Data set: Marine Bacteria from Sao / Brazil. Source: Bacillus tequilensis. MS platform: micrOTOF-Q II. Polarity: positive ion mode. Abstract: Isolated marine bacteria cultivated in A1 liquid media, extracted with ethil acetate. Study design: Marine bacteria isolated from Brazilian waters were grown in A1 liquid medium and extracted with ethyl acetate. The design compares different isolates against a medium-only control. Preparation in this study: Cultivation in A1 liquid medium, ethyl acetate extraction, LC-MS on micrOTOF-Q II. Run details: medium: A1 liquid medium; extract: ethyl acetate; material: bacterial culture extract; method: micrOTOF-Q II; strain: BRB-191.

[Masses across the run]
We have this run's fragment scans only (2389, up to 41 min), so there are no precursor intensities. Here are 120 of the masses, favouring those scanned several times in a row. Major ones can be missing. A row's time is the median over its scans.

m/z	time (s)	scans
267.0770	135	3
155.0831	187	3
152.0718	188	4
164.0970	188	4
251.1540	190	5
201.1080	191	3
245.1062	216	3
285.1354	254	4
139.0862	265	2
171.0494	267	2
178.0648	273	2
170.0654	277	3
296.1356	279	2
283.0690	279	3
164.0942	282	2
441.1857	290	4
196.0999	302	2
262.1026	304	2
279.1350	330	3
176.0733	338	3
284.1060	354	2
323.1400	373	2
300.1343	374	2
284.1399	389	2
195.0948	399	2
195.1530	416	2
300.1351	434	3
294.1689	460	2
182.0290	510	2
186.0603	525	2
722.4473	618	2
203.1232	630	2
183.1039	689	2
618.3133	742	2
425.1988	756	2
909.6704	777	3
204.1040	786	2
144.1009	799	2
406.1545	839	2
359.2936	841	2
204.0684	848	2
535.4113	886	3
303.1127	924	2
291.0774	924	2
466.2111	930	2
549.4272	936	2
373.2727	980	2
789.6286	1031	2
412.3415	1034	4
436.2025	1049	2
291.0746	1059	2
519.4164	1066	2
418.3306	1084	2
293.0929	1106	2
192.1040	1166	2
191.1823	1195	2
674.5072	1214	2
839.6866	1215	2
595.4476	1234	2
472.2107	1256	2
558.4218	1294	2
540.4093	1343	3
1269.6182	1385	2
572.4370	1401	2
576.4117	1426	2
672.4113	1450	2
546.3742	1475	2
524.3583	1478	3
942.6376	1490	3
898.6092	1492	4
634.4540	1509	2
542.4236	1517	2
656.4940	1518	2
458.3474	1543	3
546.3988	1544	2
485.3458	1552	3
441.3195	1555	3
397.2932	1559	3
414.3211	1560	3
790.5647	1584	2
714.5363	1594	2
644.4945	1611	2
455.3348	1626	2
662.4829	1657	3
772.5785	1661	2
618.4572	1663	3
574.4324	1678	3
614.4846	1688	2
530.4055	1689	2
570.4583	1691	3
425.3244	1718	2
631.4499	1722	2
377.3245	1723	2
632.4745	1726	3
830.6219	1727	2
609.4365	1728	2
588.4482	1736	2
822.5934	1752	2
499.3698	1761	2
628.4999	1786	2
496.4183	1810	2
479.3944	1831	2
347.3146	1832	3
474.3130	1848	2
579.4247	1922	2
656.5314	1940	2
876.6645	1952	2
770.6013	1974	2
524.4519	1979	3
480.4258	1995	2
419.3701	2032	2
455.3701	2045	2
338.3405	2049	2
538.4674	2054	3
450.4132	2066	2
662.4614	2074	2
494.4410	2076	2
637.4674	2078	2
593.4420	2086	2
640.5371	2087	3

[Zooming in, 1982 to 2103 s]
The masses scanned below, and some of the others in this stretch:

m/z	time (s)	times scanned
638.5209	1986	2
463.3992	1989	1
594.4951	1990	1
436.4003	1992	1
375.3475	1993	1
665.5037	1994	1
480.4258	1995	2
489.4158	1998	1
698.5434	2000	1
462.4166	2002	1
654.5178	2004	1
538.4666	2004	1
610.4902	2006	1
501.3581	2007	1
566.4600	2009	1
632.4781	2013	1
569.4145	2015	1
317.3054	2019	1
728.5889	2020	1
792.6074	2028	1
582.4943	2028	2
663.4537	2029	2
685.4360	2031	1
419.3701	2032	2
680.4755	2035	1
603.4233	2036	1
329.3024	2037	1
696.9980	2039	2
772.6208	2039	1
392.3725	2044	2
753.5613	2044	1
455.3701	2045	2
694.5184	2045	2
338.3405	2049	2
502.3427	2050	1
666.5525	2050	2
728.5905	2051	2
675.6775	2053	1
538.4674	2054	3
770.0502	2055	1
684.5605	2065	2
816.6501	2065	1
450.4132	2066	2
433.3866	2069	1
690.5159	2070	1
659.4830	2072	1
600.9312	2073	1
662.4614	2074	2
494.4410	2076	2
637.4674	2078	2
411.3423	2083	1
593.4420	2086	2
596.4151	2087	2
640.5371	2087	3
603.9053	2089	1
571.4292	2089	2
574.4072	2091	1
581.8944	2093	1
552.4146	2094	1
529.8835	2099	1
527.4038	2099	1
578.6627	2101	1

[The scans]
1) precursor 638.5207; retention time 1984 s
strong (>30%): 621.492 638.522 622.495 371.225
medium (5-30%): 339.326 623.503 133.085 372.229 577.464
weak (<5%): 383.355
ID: C34H72NO9+; most likely C34H68O9 as [M+NH4]+. No structure assigned.
Possible structures for C34H68O9 [M+NH4]+ (probability): CCCCCCCCC=CCCCCCCCCOCCOCCOCCOCCOCCOCCOCCOCCO 40% | something else 60%
Annotated peaks: 339.326 = C22H43O2+ | 371.225 = C16H35O9+ | 577.464 = C32H65O8+ | 621.492 = C34H69O9+ | 638.522 = precursor

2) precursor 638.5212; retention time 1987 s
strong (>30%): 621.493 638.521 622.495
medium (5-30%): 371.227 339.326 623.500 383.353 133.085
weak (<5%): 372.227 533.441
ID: C34H72NO9+; most likely C34H68O9 as [M+NH4]+. No structure assigned.
Possible structures for C34H68O9 [M+NH4]+ (probability): CCCCCCCCC=CCCCCCCCCOCCOCCOCCOCCOCCOCCOCCOCCO 40% | something else 60%
Annotated peaks: 339.326 = C22H43O2+ | 371.227 = C16H35O9+ | 533.441 = C30H61O7+ | 621.493 = C34H69O9+ | 638.521 = precursor

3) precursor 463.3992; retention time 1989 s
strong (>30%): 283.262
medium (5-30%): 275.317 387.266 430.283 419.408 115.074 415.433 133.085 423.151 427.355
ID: The ion is C26H55O6+. Another ion of the same compound would help confirm this. Much of the strong signal is not assigned to this ion.

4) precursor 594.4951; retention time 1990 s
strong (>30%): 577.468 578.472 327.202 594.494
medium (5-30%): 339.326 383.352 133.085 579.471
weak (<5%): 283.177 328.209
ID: [M+NH4]+ of C32H64O8; a weak lead is CCCCCCCCC=CCCCCCCCCOCCOCCOCCOCCOCCOCCOCCO or something close to it.
Annotated peaks: 327.202 = C14H31O8+ | 577.468 = C32H65O8+ | 594.494 = precursor

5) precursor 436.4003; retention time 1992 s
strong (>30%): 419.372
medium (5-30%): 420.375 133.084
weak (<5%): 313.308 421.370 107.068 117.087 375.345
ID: [M+NH4]+ of C24H50O5; a weak lead is 2-[2-[2-(2-hexadecoxyethoxy)ethoxy]ethoxy]ethanol, CCCCCCCCCCCCCCCCOCCOCCOCCOCCO or something close to it.
Annotated peaks: 107.068 = C4H11O3+ | 419.372 = C24H51O5+

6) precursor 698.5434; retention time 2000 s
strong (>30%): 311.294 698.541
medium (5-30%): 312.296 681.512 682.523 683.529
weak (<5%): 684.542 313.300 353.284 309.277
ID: [M+NH4]+ of C36H72O11; a weak lead is CCCCCCCCCCCCCCCCCC(=O)OCCOCCOCCOCCOCCOCCOCCOCCOCCO or something close to it.
Annotated peaks: 311.294 = C20H39O2+ | 681.512 = C36H73O11+ | 698.541 = precursor

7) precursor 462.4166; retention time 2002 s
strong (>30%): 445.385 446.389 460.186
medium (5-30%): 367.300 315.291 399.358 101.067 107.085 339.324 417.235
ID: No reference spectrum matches. Formula: undetermined. Precursor loses NH3 to 445.385.

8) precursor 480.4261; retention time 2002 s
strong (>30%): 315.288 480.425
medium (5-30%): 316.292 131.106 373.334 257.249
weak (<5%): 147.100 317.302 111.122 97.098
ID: Ion formula probably C26H58NO6+. Much of the strong signal is not assigned to this ion.

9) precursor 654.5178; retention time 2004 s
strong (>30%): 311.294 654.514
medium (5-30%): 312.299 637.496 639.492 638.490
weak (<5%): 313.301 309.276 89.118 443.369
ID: Likely CCCCCCCCCCCCCCCCCC(=O)OCCOCCOCCOCCOCCOCCOCCOCCO or a close isomer (C34H68O10, [M+NH4]+).
Annotated peaks: 311.294 = C20H39O2+ | 654.514 = precursor

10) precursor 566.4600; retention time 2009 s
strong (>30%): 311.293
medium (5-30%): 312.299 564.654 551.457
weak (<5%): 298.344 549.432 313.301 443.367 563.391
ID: [M+NH4]+ of C30H60O8; a weak lead is CCCCCCCCCCCCCCCCCC(=O)OCCOCCOCCOCCOCCOCCO or something close to it.
Annotated peaks: 298.344 = C20H44N+ | 311.293 = C20H39O2+

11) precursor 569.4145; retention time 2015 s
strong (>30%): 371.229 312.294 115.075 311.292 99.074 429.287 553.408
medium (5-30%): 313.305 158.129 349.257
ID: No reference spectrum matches. Formula: undetermined.

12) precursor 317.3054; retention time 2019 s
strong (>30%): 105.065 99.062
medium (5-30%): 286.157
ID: Ion formula probably C19H41O3+. Much of the strong signal is not assigned to this ion.

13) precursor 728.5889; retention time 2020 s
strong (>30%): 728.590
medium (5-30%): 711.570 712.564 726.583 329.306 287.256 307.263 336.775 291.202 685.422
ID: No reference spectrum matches. Tentative formulas, best first: C42H83NO6P+ 0.08.

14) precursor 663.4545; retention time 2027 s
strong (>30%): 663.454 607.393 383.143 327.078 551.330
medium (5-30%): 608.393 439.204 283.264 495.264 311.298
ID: [M+H]+ of C42H63O4P, probably Tris(2,4-di-tert-butylphenyl)phosphate, CC(C)(C)c1ccc(OP(=O)(Oc2ccc(C(C)(C)C)cc2C(C)(C)C)Oc2ccc(C(C)(C)C)cc2C(C)(C)C)c(C(C)(C)C)c1. Likely class: Organic phosphoric acids and derivatives.
Possible structures for C42H63O4P [M+H]+ (probability): Tris(2,4-di-tert-butylphenyl)phosphate, CC(C)(C)c1ccc(OP(=O)(Oc2ccc(C(C)(C)C)cc2C(C)(C)C)Oc2ccc(C(C)(C)C)cc2C(C)(C)C)c(C(C)(C)C)c1 71% | something else 29%
Annotated peaks: 383.143 = C22H24O4P+ | 439.204 = C26H32O4P+ | 495.264 = C30H40O4P+ | 551.330 = C34H48O4P+ | 607.393 = C38H56O4P+ | 663.454 = precursor

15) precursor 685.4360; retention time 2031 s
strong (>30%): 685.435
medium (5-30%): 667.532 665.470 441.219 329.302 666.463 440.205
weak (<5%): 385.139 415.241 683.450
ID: Elutes with scan 14, and together they fit one molecule, C42H63O4P, as [M+H]+ there and [M+Na]+ here. That would make the ion C42H63NaO4P+.

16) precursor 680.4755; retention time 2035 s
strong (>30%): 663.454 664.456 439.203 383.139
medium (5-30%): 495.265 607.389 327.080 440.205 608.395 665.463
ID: [M+NH4]+ of C42H63O4P, probably Tris(2,4-di-tert-butylphenyl)phosphate, CC(C)(C)c1ccc(OP(=O)(Oc2ccc(C(C)(C)C)cc2C(C)(C)C)Oc2ccc(C(C)(C)C)cc2C(C)(C)C)c(C(C)(C)C)c1.
Possible structures for C42H63O4P [M+NH4]+ (probability): Tris(2,4-di-tert-butylphenyl)phosphate, CC(C)(C)c1ccc(OP(=O)(Oc2ccc(C(C)(C)C)cc2C(C)(C)C)Oc2ccc(C(C)(C)C)cc2C(C)(C)C)c(C(C)(C)C)c1 84% | something else 16%
Annotated peaks: 383.139 = C22H24O4P+ | 439.203 = C26H32O4P+ | 495.265 = C30H40O4P+ | 607.389 = C38H56O4P+ | 663.454 = C42H64O4P+

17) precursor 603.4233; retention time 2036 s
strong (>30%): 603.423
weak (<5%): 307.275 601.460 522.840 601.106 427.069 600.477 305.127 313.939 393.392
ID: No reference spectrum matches. Formula: undetermined.

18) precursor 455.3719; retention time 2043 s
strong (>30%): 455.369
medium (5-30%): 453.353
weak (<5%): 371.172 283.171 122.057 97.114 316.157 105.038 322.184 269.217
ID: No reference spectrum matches. Tentative formulas, best first: C27H51O5+ 0.11.

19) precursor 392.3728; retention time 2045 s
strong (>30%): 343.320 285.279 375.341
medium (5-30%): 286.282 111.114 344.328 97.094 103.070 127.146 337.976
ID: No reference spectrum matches. Formula: undetermined. Precursor loses NH3 to 375.341. By mass alone: 127.146 C9H19+.

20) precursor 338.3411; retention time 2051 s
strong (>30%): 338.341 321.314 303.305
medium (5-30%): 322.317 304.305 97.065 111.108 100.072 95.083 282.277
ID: C22H44NO+; most likely C22H43NO as [M+H]+. No structure assigned. Likely class: Fatty Acyls.
Annotated peaks: 97.065 = C6H9O+ | 282.277 = C18H36NO+ | 303.305 = C22H39+ | 321.314 = C22H41O+ | 338.341 = precursor

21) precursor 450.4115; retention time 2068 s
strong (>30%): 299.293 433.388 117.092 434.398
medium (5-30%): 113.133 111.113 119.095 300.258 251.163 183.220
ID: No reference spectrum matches. Formula: undetermined. By mass alone: 113.133 C8H17+.

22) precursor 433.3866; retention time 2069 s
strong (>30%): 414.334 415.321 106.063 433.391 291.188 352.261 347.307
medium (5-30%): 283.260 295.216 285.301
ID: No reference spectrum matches. Formula: undetermined.

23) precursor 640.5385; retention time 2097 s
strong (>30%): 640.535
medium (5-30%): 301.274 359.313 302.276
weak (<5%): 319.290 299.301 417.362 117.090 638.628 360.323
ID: Ion formula probably C34H74NO9+.
Annotated peaks: 117.090 = C6H13O2+ | 301.274 = C18H37O3+ | 640.535 = precursor

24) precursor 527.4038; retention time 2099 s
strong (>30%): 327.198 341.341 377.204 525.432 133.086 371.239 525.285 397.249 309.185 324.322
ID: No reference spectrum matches. Formula: undetermined. Precursor loses C8H13NO5 to 324.322.

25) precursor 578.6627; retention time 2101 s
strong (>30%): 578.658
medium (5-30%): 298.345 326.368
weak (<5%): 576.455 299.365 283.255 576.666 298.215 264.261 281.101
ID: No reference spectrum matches. Formula: undetermined.

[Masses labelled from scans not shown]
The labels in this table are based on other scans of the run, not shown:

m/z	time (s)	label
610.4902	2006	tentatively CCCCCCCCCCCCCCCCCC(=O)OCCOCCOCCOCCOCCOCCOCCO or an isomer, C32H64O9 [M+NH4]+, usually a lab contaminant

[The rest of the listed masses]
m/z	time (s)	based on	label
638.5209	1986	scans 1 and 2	probably C34H68O9 [M+NH4]+
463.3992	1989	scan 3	probably C26H55O6+ (the spectrum may be mixed)
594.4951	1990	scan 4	tentatively CCCCCCCCC=CCCCCCCCCOCCOCCOCCOCCOCCOCCOCCO or an isomer, C32H64O8 [M+NH4]+, usually a lab contaminant
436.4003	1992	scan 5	tentatively 2-[2-[2-(2-hexadecoxyethoxy)ethoxy]ethoxy]ethanol or an isomer, C24H50O5 [M+NH4]+, usually a lab contaminant
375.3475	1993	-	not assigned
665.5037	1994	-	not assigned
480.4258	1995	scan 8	tentatively C26H58NO6+ (the spectrum may be mixed), in a PEG-type series, so probably a contaminant
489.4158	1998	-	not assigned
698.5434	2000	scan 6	tentatively CCCCCCCCCCCCCCCCCC(=O)OCCOCCOCCOCCOCCOCCOCCOCCOCCO or an isomer, C36H72O11 [M+NH4]+, usually a lab contaminant
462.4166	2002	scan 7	not assigned
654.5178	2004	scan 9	likely CCCCCCCCCCCCCCCCCC(=O)OCCOCCOCCOCCOCCOCCOCCOCCO or an isomer, C34H68O10 [M+NH4]+, usually a lab contaminant
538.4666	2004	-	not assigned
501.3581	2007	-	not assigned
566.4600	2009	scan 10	tentatively CCCCCCCCCCCCCCCCCC(=O)OCCOCCOCCOCCOCCOCCO or an isomer, C30H60O8 [M+NH4]+, usually a lab contaminant
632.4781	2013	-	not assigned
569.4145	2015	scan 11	not assigned
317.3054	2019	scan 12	tentatively C19H41O3+ (the spectrum may be mixed)
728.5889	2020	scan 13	not assigned
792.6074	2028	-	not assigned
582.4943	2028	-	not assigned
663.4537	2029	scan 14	likely Tris(2,4-di-tert-butylphenyl)phosphate, C42H63O4P [M+H]+, usually a lab contaminant
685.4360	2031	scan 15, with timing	probably [M+Na]+ of the molecule that gives 663.4537 (likely Tris(2,4-di-tert-butylphenyl)phosphate), usually a lab contaminant
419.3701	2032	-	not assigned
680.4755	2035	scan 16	likely Tris(2,4-di-tert-butylphenyl)phosphate, C42H63O4P [M+NH4]+, usually a lab contaminant
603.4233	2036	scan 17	not assigned
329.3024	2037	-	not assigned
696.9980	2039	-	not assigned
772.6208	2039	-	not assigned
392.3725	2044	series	likely an ethoxylated polymer, one of a series 44.026 Da apart in neutral mass
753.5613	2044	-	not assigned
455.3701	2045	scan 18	not assigned
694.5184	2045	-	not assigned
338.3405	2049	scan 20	probably C22H43NO [M+H]+
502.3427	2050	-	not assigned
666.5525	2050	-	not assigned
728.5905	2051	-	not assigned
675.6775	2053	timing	probably [2M+H]+ of the molecule that gives 338.3405 (C22H43NO)
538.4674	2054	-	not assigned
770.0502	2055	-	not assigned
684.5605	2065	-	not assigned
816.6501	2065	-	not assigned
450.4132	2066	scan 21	not assigned
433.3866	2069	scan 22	not assigned
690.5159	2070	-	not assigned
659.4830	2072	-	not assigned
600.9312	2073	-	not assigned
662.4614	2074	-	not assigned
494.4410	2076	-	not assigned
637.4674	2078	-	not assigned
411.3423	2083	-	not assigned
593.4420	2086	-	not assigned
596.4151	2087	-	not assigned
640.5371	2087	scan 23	tentatively C34H74NO9+
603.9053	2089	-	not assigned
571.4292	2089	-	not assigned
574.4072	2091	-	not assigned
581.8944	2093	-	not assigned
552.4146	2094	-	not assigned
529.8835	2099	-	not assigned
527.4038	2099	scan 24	not assigned
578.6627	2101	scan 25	not assigned

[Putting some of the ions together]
- At 2029 s, 2 masses probably come from one molecule, likely Tris(2,4-di-tert-butylphenyl)phosphate (C42H63O4P), usually a lab contaminant: 663.4537 [M+H]+ and 685.4360 [M+Na]+.
- At 2049 s, 2 masses probably come from one molecule, C22H43NO: 338.3405 [M+H]+ and 675.6775 [2M+H]+.